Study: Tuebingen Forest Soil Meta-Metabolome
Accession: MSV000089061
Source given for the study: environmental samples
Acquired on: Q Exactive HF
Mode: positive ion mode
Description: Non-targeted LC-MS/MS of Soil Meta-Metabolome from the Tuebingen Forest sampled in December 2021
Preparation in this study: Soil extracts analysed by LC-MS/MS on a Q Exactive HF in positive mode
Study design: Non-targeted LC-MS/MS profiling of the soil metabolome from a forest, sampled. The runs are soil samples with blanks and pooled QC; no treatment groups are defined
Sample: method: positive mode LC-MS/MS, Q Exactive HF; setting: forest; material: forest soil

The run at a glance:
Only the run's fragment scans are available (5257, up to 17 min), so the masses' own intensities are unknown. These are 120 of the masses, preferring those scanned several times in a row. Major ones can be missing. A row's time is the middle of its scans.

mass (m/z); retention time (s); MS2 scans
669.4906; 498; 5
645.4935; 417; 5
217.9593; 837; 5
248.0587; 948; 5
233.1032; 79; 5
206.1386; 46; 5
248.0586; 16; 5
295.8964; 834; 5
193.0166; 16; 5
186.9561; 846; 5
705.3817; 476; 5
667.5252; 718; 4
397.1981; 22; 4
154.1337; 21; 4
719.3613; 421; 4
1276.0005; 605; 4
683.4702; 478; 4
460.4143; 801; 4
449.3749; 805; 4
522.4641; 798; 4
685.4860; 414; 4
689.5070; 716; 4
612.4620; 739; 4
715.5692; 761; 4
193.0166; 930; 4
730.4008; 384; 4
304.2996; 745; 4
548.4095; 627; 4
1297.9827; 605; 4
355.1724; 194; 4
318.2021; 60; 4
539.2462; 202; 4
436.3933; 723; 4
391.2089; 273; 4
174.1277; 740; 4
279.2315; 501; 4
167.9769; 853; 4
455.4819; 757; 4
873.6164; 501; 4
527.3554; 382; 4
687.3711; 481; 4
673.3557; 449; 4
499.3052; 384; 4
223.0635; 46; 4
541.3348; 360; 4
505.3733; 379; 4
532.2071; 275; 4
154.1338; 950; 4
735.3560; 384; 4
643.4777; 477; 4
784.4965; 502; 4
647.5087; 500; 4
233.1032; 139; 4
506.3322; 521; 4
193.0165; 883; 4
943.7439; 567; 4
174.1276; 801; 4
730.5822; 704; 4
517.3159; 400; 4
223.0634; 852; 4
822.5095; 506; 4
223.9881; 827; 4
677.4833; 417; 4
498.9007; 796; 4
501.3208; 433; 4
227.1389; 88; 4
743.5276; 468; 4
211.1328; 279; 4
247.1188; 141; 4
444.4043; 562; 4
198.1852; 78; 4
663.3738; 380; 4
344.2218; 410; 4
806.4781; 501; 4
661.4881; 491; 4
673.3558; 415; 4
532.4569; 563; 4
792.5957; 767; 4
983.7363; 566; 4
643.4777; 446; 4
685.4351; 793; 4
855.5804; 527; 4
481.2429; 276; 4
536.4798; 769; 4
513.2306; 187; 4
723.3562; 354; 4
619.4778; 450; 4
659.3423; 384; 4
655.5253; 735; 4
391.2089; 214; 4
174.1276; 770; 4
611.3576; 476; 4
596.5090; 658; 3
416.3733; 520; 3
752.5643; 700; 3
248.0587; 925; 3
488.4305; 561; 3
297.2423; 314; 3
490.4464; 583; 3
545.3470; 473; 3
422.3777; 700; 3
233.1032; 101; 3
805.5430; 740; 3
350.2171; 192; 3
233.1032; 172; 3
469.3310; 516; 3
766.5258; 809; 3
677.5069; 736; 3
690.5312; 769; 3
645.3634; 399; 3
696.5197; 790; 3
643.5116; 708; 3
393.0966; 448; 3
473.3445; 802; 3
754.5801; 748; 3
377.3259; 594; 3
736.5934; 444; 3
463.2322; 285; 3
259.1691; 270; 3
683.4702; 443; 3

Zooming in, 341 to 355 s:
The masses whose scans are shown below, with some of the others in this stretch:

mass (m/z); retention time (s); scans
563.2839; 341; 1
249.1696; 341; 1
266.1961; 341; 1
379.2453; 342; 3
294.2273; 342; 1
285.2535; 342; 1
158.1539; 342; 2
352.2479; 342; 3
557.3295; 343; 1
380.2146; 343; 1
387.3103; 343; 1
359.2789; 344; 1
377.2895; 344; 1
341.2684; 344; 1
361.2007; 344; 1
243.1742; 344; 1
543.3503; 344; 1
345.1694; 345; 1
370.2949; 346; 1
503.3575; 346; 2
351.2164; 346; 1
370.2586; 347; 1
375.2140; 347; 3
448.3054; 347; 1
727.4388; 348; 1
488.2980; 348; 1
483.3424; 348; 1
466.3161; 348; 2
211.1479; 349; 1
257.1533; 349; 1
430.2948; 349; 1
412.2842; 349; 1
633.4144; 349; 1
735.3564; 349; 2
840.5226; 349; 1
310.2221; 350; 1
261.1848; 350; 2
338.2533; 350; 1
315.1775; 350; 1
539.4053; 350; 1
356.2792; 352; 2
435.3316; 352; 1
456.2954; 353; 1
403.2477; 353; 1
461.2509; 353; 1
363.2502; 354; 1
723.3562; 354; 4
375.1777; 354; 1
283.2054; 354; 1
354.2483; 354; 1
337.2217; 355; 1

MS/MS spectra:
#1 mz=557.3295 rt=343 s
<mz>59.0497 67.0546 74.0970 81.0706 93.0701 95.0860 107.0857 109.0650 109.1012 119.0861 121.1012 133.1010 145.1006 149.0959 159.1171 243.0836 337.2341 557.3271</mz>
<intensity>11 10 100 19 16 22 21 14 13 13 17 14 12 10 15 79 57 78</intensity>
Fragments with one fitting formula: 149.0959 C10H13O+, 119.0861 C9H11+, 109.1012 C8H13+, 109.0650 C7H9O+, 107.0857 C8H11+, 95.0860 C7H11+, 93.0701 C7H9+, 74.0970 C4H12N+, 67.0546 C5H7+.

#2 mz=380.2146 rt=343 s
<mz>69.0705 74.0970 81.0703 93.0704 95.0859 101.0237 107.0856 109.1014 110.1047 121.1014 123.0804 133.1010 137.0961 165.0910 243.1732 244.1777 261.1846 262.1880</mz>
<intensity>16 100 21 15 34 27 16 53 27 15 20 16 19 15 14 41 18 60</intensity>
C21H31O6+; most likely C21H30O6 as [M+H]+. No structure assigned. The selected precursor is its M+1 isotope peak.

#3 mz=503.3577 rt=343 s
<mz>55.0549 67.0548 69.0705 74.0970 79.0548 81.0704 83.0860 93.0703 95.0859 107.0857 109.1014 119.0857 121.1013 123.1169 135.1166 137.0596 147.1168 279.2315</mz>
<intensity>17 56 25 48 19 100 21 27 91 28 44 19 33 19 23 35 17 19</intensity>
Fragments with one fitting formula: 119.0857 C9H11+, 109.1014 C8H13+, 107.0857 C8H11+, 95.0859 C7H11+, 93.0703 C7H9+, 83.0860 C6H11+, 81.0704 C6H9+, 79.0548 C6H7+.

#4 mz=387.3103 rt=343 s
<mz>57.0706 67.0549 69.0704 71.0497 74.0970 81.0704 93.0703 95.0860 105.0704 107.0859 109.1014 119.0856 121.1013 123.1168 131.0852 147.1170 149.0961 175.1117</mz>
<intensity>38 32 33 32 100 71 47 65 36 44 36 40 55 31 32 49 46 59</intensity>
Best ion formula, uncertain: C22H43O5+.
Annotated peaks:
  57.0706 = C4H9+
  67.0549 = C5H7+
  69.0704 = C5H9+
  71.0497 = C4H7O+
  81.0704 = C6H9+
  93.0703 = C7H9+
  95.0860 = C7H11+
  105.0704 = C8H9+
  107.0859 = C8H11+
  109.1014 = C8H13+
  119.0856 = C9H11+
  149.0961 = C10H13O+
  175.1117 = C12H15O+

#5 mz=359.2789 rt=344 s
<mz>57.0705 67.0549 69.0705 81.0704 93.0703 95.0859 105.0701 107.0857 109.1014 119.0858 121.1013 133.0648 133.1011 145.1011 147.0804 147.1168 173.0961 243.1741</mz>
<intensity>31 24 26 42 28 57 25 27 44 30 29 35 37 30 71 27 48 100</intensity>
Best ion formula, uncertain: C20H39O5+.
Annotated peaks:
  57.0705 = C4H9+
  67.0549 = C5H7+
  69.0705 = C5H9+
  81.0704 = C6H9+
  93.0703 = C7H9+
  95.0859 = C7H11+
  105.0701 = C8H9+
  107.0857 = C8H11+
  109.1014 = C8H13+
  119.0858 = C9H11+
  133.0648 = C9H9O+
  147.0804 = C10H11O+
  173.0961 = C12H13O+
  243.1741 = C17H23O+

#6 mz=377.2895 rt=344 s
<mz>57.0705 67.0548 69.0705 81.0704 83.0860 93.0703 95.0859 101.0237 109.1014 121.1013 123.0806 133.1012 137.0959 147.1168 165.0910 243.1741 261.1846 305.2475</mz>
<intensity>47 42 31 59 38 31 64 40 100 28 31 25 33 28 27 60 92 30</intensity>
C20H41O6+; most likely C20H40O6 as [M+H]+. No structure assigned.
Annotated peaks:
  57.0705 = C4H9+
  67.0548 = C5H7+
  69.0705 = C5H9+
  81.0704 = C6H9+
  83.0860 = C6H11+
  93.0703 = C7H9+
  95.0859 = C7H11+
  101.0237 = C4H5O3+
  109.1014 = C8H13+
  123.0806 = C8H11O+
  137.0959 = C9H13O+
  165.0910 = C10H13O2+
  261.1846 = C17H25O2+
  305.2475 = C20H33O2+

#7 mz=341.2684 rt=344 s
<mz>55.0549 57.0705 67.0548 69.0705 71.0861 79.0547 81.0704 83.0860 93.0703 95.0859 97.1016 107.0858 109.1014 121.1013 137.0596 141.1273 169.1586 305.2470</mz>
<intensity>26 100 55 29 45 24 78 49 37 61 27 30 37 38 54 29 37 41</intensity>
Elutes with scan 6, and the two masses fit one molecule, C20H40O6, as [M+H]+ there and [M+H-2H2O]+ here. Without that clue: A weak lead: FA 20:2;O2, C20H36O4, [M+H]+.
Annotated peaks:
  55.0549 = C4H7+
  57.0705 = C4H9+
  67.0548 = C5H7+
  69.0705 = C5H9+
  71.0861 = C5H11+
  79.0547 = C6H7+
  81.0704 = C6H9+
  83.0860 = C6H11+
  93.0703 = C7H9+
  95.0859 = C7H11+
  97.1016 = C7H13+
  107.0858 = C8H11+
  109.1014 = C8H13+
  137.0596 = C8H9O2+
  141.1273 = C9H17O+
  169.1586 = C11H21O+
  305.2470 = C20H33O2+

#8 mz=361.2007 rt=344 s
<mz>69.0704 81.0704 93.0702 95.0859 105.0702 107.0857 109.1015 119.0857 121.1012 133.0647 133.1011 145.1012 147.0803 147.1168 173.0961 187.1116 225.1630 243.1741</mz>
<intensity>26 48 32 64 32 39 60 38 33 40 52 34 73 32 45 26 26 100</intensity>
C21H29O5+; most likely C21H28O5 as [M+H]+. No structure assigned.
Annotated peaks:
  69.0704 = C5H9+
  81.0704 = C6H9+
  93.0702 = C7H9+
  95.0859 = C7H11+
  105.0702 = C8H9+
  107.0857 = C8H11+
  109.1015 = C8H13+
  119.0857 = C9H11+
  133.0647 = C9H9O+
  147.0803 = C10H11O+
  173.0961 = C12H13O+
  187.1116 = C13H15O+
  225.1630 = C17H21+
  243.1741 = C17H23O+

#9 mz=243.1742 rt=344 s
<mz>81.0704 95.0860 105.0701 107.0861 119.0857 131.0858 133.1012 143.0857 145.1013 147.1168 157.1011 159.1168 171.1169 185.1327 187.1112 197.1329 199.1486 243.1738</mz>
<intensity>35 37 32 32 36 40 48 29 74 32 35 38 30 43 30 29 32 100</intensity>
Composition C17H23O+; not identified further.
Annotated peaks:
  81.0704 = C6H9+
  95.0860 = C7H11+
  105.0701 = C8H9+
  107.0861 = C8H11+
  119.0857 = C9H11+
  143.0857 = C11H11+
  157.1011 = C12H13+
  171.1169 = C13H15+
  185.1327 = C14H17+
  187.1112 = C13H15O+
  197.1329 = C15H17+
  199.1486 = C15H19+
  243.1738 = C17H23O+ (precursor)

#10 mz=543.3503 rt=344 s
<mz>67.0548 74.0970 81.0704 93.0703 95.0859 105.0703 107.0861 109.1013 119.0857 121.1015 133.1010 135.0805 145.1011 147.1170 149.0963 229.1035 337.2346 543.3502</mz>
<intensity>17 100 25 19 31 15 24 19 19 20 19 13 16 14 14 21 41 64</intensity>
Fragments with one fitting formula: 149.0963 C10H13O+, 135.0805 C9H11O+, 119.0857 C9H11+, 109.1013 C8H13+, 107.0861 C8H11+, 105.0703 C8H9+, 95.0859 C7H11+, 93.0703 C7H9+, 81.0704 C6H9+.

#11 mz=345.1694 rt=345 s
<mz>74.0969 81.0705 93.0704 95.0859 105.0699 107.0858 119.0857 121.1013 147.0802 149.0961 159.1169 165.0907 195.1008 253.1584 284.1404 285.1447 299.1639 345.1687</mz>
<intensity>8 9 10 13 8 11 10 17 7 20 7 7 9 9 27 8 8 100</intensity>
C20H25O5+; most likely C20H24O5 as [M+H]+. No structure assigned.
Structure candidates for C20H24O5 [M+H]+, most likely first:
  Eriocalyxin A, CC1C(=O)C23CC1CCC2C1(COC3=O)C(=O)C=CC(C)(C)C1C=O, p=15%
  something else, p=85%
Annotated peaks:
  81.0705 = C6H9+
  93.0704 = C7H9+
  95.0859 = C7H11+
  105.0699 = C8H9+
  107.0858 = C8H11+
  119.0857 = C9H11+
  147.0802 = C10H11O+
  149.0961 = C10H13O+
  165.0907 = C10H13O2+
  195.1008 = C11H15O3+
  253.1584 = C18H21O+
  284.1404 = C18H20O3+•
  299.1639 = C19H23O3+
  345.1687 = C20H25O5+ (precursor)

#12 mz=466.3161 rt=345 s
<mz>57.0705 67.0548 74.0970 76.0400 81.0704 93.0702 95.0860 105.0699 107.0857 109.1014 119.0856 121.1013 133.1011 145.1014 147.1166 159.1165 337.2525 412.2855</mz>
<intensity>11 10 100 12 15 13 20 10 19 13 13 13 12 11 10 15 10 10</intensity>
Likely glycocholic acid, CC(CCC(=O)NCC(=O)O)C1CCC2C3C(O)CC4CC(O)CCC4(C)C3CC(O)C12C or a close isomer (C26H43NO6, [M+H]+). Class: Steroids and steroid derivatives.
Annotated peaks:
  57.0705 = C4H9+
  67.0548 = C5H7+
  74.0970 = C4H12N+
  76.0400 = C2H6NO2+
  81.0704 = C6H9+
  93.0702 = C7H9+
  95.0860 = C7H11+
  105.0699 = C8H9+
  107.0857 = C8H11+
  109.1014 = C8H13+
  119.0856 = C9H11+
  337.2525 = C24H33O+
  412.2855 = C26H38NO3+

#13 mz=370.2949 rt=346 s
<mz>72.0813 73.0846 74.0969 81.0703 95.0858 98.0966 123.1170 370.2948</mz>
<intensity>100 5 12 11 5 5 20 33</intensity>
Composition C21H40NO4+; not identified further.
Annotated peaks:
  72.0813 = C4H10N+
  74.0969 = C4H12N+
  81.0703 = C6H9+
  95.0858 = C7H11+
  98.0966 = C6H12N+
  370.2948 = C21H40NO4+ (precursor)

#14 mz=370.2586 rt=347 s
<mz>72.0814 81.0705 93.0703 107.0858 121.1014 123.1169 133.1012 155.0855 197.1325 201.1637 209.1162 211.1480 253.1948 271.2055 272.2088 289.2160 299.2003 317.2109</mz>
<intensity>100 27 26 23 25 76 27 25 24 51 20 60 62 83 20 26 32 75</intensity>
Composition C20H36NO5+; not identified further.
Annotated peaks:
  81.0705 = C6H9+
  93.0703 = C7H9+
  107.0858 = C8H11+
  155.0855 = C12H11+
  197.1325 = C15H17+
  201.1637 = C15H21+
  253.1948 = C19H25+
  271.2055 = C19H27O+
  289.2160 = C19H29O2+
  299.2003 = C20H27O2+
  317.2109 = C20H29O3+

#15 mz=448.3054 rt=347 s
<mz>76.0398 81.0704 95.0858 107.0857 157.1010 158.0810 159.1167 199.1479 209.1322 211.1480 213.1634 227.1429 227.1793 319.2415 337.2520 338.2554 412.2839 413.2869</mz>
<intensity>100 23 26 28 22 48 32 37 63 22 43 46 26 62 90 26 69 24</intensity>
Appears at about the same time as scan 12, and together they fit one molecule, C26H43NO6, as [M+H]+ there and [M+H-H2O]+ here. Neutral formula C26H43NO6 ([M+H-H2O]+); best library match glycocholic acid, SMILES CC(CCC(=O)NCC(=O)O)C1CCC2C3C(O)CC4CC(O)CCC4(C)C3CC(O)C12C.
Annotated peaks:
  76.0398 = C2H6NO2+
  81.0704 = C6H9+
  95.0858 = C7H11+
  107.0857 = C8H11+
  157.1010 = C12H13+
  158.0810 = C7H12NO3+ (*C(C)CCC(=O)NCC(=O)O)
  199.1479 = C15H19+
  209.1322 = C16H17+
  211.1480 = C16H19+
  213.1634 = C16H21+
  227.1429 = C16H19O+
  227.1793 = C17H23+
  319.2415 = C24H31+
  337.2520 = C24H33O+
  412.2839 = C26H38NO3+

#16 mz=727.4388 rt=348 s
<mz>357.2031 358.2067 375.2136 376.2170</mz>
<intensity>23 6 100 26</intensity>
Best ion formula, uncertain: C40H64NaO10+.
Annotated peaks:
  357.2031 = C20H30NaO4+
  375.2136 = C20H32NaO5+

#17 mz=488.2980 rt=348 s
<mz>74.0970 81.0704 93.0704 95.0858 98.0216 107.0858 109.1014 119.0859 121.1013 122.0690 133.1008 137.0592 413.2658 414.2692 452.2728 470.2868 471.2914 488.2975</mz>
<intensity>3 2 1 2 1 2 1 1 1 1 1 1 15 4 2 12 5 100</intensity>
Comes out with scan 12, and the two masses fit one molecule, C26H43NO6, as [M+H]+ there and [M+Na]+ here. Likely glycocholic acid, CC(CCC(=O)NCC(=O)O)C1CCC2C3C(O)CC4CC(O)CCC4(C)C3CC(O)C12C or a close isomer (C26H43NO6, [M+Na]+).
Annotated peaks:
  74.0970 = C4H12N+
  81.0704 = C6H9+
  93.0704 = C7H9+
  95.0858 = C7H11+
  98.0216 = C2H5NNaO2+
  107.0858 = C8H11+
  109.1014 = C8H13+
  119.0859 = C9H11+
  137.0592 = C8H9O2+
  413.2658 = C24H38NaO4+
  470.2868 = C26H41NNaO5+
  488.2975 = C26H43NNaO6+ (precursor)

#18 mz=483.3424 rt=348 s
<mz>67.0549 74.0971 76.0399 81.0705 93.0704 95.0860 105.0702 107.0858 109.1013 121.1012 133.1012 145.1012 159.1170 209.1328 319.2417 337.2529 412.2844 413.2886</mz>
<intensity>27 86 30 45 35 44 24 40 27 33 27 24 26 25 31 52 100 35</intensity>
Comes out with scan 12, and the two masses fit one molecule, C26H43NO6, as [M+H]+ there and [M+NH4]+ here. Going by this scan only: Likely glycohyocholic acid, CC(CCC(=O)NCC(=O)O)C1CCC2C3C(O)C(O)C4CC(O)CCC4(C)C3CCC12C or a close isomer (C26H43NO6, [M+NH4]+).
Structure candidates for C26H43NO6 [M+NH4]+, most likely first:
  glycohyocholic acid, CC(CCC(=O)NCC(=O)O)C1CCC2C3C(O)C(O)C4CC(O)CCC4(C)C3CCC12C, p=20%
  glycocholic acid, CC(CCC(=O)NCC(=O)O)C1CCC2C3C(O)CC4CC(O)CCC4(C)C3CC(O)C12C, p=10%
  CC(CCC(=O)NCC(=O)O)C1CCC2C3(O)CCC4CC(O)CCC4(C)C3CC(O)C12C, p=9%
  CC(CCC(=O)NCC(=O)O)C1CCC2C3CC(O)C4CC(O)CCC4(C)C3CC(O)C12C, p=3%
  something else, p=58%
Annotated peaks:
  67.0549 = C5H7+
  74.0971 = C4H12N+
  76.0399 = C2H6NO2+
  81.0705 = C6H9+
  93.0704 = C7H9+
  95.0860 = C7H11+
  105.0702 = C8H9+
  107.0858 = C8H11+
  109.1013 = C8H13+
  209.1328 = C16H17+
  319.2417 = C24H31+
  337.2529 = C24H33O+
  412.2844 = C26H38NO3+

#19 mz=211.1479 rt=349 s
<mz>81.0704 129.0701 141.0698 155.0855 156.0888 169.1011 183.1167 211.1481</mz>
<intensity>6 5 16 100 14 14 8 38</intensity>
Composition C16H19+; not identified further.
Annotated peaks:
  81.0704 = C6H9+
  129.0701 = C10H9+
  141.0698 = C11H9+
  155.0855 = C12H11+
  169.1011 = C13H13+
  183.1167 = C14H15+
  211.1481 = C16H19+ (precursor)

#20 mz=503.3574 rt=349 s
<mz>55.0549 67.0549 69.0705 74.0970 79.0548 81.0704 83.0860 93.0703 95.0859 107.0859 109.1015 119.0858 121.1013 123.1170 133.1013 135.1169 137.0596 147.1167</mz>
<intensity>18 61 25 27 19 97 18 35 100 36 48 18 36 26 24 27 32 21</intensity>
Fragments with one fitting formula: 119.0858 C9H11+, 109.1015 C8H13+, 107.0859 C8H11+, 95.0859 C7H11+, 93.0703 C7H9+, 83.0860 C6H11+, 81.0704 C6H9+, 79.0548 C6H7+.

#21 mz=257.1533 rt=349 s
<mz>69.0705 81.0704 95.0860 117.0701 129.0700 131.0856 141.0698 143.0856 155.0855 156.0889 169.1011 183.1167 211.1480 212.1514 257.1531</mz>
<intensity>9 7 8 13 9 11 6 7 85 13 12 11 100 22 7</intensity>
C17H21O2+; most likely C17H20O2 as [M+H]+. No structure assigned.
Annotated peaks:
  69.0705 = C5H9+
  81.0704 = C6H9+
  95.0860 = C7H11+
  117.0701 = C9H9+
  129.0700 = C10H9+
  141.0698 = C11H9+
  143.0856 = C11H11+
  155.0855 = C12H11+
  169.1011 = C13H13+
  183.1167 = C14H15+
  211.1480 = C16H19+
  257.1531 = C17H21O2+ (precursor)

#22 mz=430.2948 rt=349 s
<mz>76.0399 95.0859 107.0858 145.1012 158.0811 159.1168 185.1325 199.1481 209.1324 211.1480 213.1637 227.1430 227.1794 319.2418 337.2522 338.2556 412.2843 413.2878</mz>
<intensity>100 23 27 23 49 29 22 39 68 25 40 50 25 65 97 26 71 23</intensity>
Appears at about the same time as scan 12, and the two masses fit one molecule, C26H43NO6, as [M+H]+ there and [M+H-2H2O]+ here. That would make the ion C26H40NO4+.
Annotated peaks:
  76.0399 = C2H6NO2+
  95.0859 = C7H11+
  107.0858 = C8H11+
  158.0811 = C7H12NO3+
  185.1325 = C14H17+
  199.1481 = C15H19+
  209.1324 = C16H17+
  211.1480 = C16H19+
  213.1637 = C16H21+
  227.1430 = C16H19O+
  227.1794 = C17H23+
  319.2418 = C24H31+
  337.2522 = C24H33O+
  412.2843 = C26H38NO3+

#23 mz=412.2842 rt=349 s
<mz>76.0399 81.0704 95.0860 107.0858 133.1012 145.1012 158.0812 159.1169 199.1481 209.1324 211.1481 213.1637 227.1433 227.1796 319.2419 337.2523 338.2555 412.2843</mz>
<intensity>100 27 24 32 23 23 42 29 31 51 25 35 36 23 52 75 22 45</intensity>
C26H38NO3+; most likely C26H41NO5 as [M+H-2H2O]+. No structure assigned. Class: Steroids and steroid derivatives.
Annotated peaks:
  76.0399 = C2H6NO2+
  81.0704 = C6H9+
  95.0860 = C7H11+
  107.0858 = C8H11+
  158.0812 = C7H12NO3+
  199.1481 = C15H19+
  209.1324 = C16H17+
  211.1481 = C16H19+
  213.1637 = C16H21+
  227.1433 = C16H19O+
  227.1796 = C17H23+
  319.2419 = C24H31+
  337.2523 = C24H33O+
  412.2843 = C26H38NO3+ (precursor)

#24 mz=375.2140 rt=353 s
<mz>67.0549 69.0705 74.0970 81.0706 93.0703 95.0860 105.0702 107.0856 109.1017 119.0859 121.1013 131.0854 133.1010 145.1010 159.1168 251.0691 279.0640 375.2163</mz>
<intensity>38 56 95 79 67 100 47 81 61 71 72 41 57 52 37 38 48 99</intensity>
C20H32NaO5+; most likely C20H32O5 as [M+Na]+. No structure assigned.
Annotated peaks:
  67.0549 = C5H7+
  69.0705 = C5H9+
  81.0706 = C6H9+
  93.0703 = C7H9+
  95.0860 = C7H11+
  105.0702 = C8H9+
  107.0856 = C8H11+
  109.1017 = C8H13+
  119.0859 = C9H11+
  375.2163 = C20H32NaO5+ (precursor)

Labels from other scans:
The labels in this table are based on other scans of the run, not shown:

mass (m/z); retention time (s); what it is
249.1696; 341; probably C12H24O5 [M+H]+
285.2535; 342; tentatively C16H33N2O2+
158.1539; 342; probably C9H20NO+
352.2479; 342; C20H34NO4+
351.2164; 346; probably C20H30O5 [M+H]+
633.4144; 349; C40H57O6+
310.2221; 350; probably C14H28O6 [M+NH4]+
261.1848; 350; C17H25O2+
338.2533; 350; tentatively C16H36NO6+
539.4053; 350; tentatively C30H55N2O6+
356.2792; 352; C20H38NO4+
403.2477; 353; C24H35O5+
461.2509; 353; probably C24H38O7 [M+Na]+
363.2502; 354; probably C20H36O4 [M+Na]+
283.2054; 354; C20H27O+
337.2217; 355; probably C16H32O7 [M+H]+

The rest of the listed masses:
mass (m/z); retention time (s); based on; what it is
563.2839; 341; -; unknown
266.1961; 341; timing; probably [M+NH4]+ of the molecule that gives 249.1696 (C12H24O5)
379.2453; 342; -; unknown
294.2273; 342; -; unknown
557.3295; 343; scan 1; unknown
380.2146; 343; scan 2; perhaps an isotope peak of C21H31O6+
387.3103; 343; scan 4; tentatively C22H43O5+
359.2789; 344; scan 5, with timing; probably [M+H-H2O]+ of the molecule that gives 377.2895 (C20H40O6)
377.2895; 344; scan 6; probably C20H40O6 [M+H]+
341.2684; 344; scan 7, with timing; tentatively FA 20:2;O2, C20H36O4 [M+H]+, though it may just be [M+H-2H2O]+ of the molecule that gives 377.2895 (C20H40O6)
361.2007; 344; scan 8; probably C21H28O5 [M+H]+
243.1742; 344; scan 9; C17H23O+
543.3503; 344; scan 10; unknown
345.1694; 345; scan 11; probably C20H24O5 [M+H]+
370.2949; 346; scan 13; C21H40NO4+
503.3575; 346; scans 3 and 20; unknown
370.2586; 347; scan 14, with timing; probably [M+NH4]+ of the molecule that gives 375.2140 (C20H32O5)
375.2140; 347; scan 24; probably C20H32O5 [M+Na]+
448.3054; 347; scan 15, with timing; probably [M+H-H2O]+ of the molecule that gives 466.3161 (likely glycocholic acid or an isomer)
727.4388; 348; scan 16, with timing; probably [2M+Na]+ of the molecule that gives 375.2140 (C20H32O5)
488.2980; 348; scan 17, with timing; probably [M+Na]+ of the molecule that gives 466.3161 (likely glycocholic acid or an isomer)
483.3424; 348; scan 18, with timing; likely glycohyocholic acid or an isomer, C26H43NO6 [M+NH4]+, though it may just be [M+NH4]+ of the molecule that gives 466.3161 (likely glycocholic acid or an isomer)
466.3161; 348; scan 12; likely glycocholic acid or an isomer, C26H43NO6 [M+H]+
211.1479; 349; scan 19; C16H19+
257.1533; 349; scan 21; probably C17H20O2 [M+H]+
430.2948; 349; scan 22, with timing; probably [M+H-2H2O]+ of the molecule that gives 466.3161 (likely glycocholic acid or an isomer)
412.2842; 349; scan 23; probably C26H41NO5 [M+H-2H2O]+
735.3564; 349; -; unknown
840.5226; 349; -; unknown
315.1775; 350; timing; probably [M+Na]+ of the molecule that gives 310.2221 (C14H28O6)
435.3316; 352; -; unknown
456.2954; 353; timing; probably [M+NH4]+ of the molecule that gives 461.2509 (C24H38O7)
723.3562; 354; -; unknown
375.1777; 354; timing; probably [M+K]+ of the molecule that gives 337.2217 (C16H32O7)
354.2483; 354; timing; probably [M+NH4]+ of the molecule that gives 337.2217 (C16H32O7)

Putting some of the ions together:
- At 341 s, 2 masses probably come from one molecule, C12H24O5: 249.1696 [M+H]+ and 266.1961 [M+NH4]+.
- At 344 s, 2 masses probably come from one molecule, C20H40O6: 377.2895 [M+H]+ and 359.2789 [M+H-H2O]+.
- At 347 s, 3 masses probably come from one molecule, C20H32O5: 375.2140 [M+Na]+, 370.2586 [M+NH4]+ and 727.4388 [2M+Na]+.
- At 348 s, 4 masses probably come from one molecule, likely glycocholic acid or an isomer (C26H43NO6): 466.3161 [M+H]+, 488.2980 [M+Na]+, 448.3054 [M+H-H2O]+ and 430.2948 [M+H-2H2O]+.
- At 350 s, 2 masses probably come from one molecule, C14H28O6: 310.2221 [M+NH4]+ and 315.1775 [M+Na]+.
- At 353 s, 2 masses probably come from one molecule, C24H38O7: 461.2509 [M+Na]+ and 456.2954 [M+NH4]+.
- At 355 s, 3 masses probably come from one molecule, C16H32O7: 337.2217 [M+H]+, 354.2483 [M+NH4]+ and 375.1777 [M+K]+.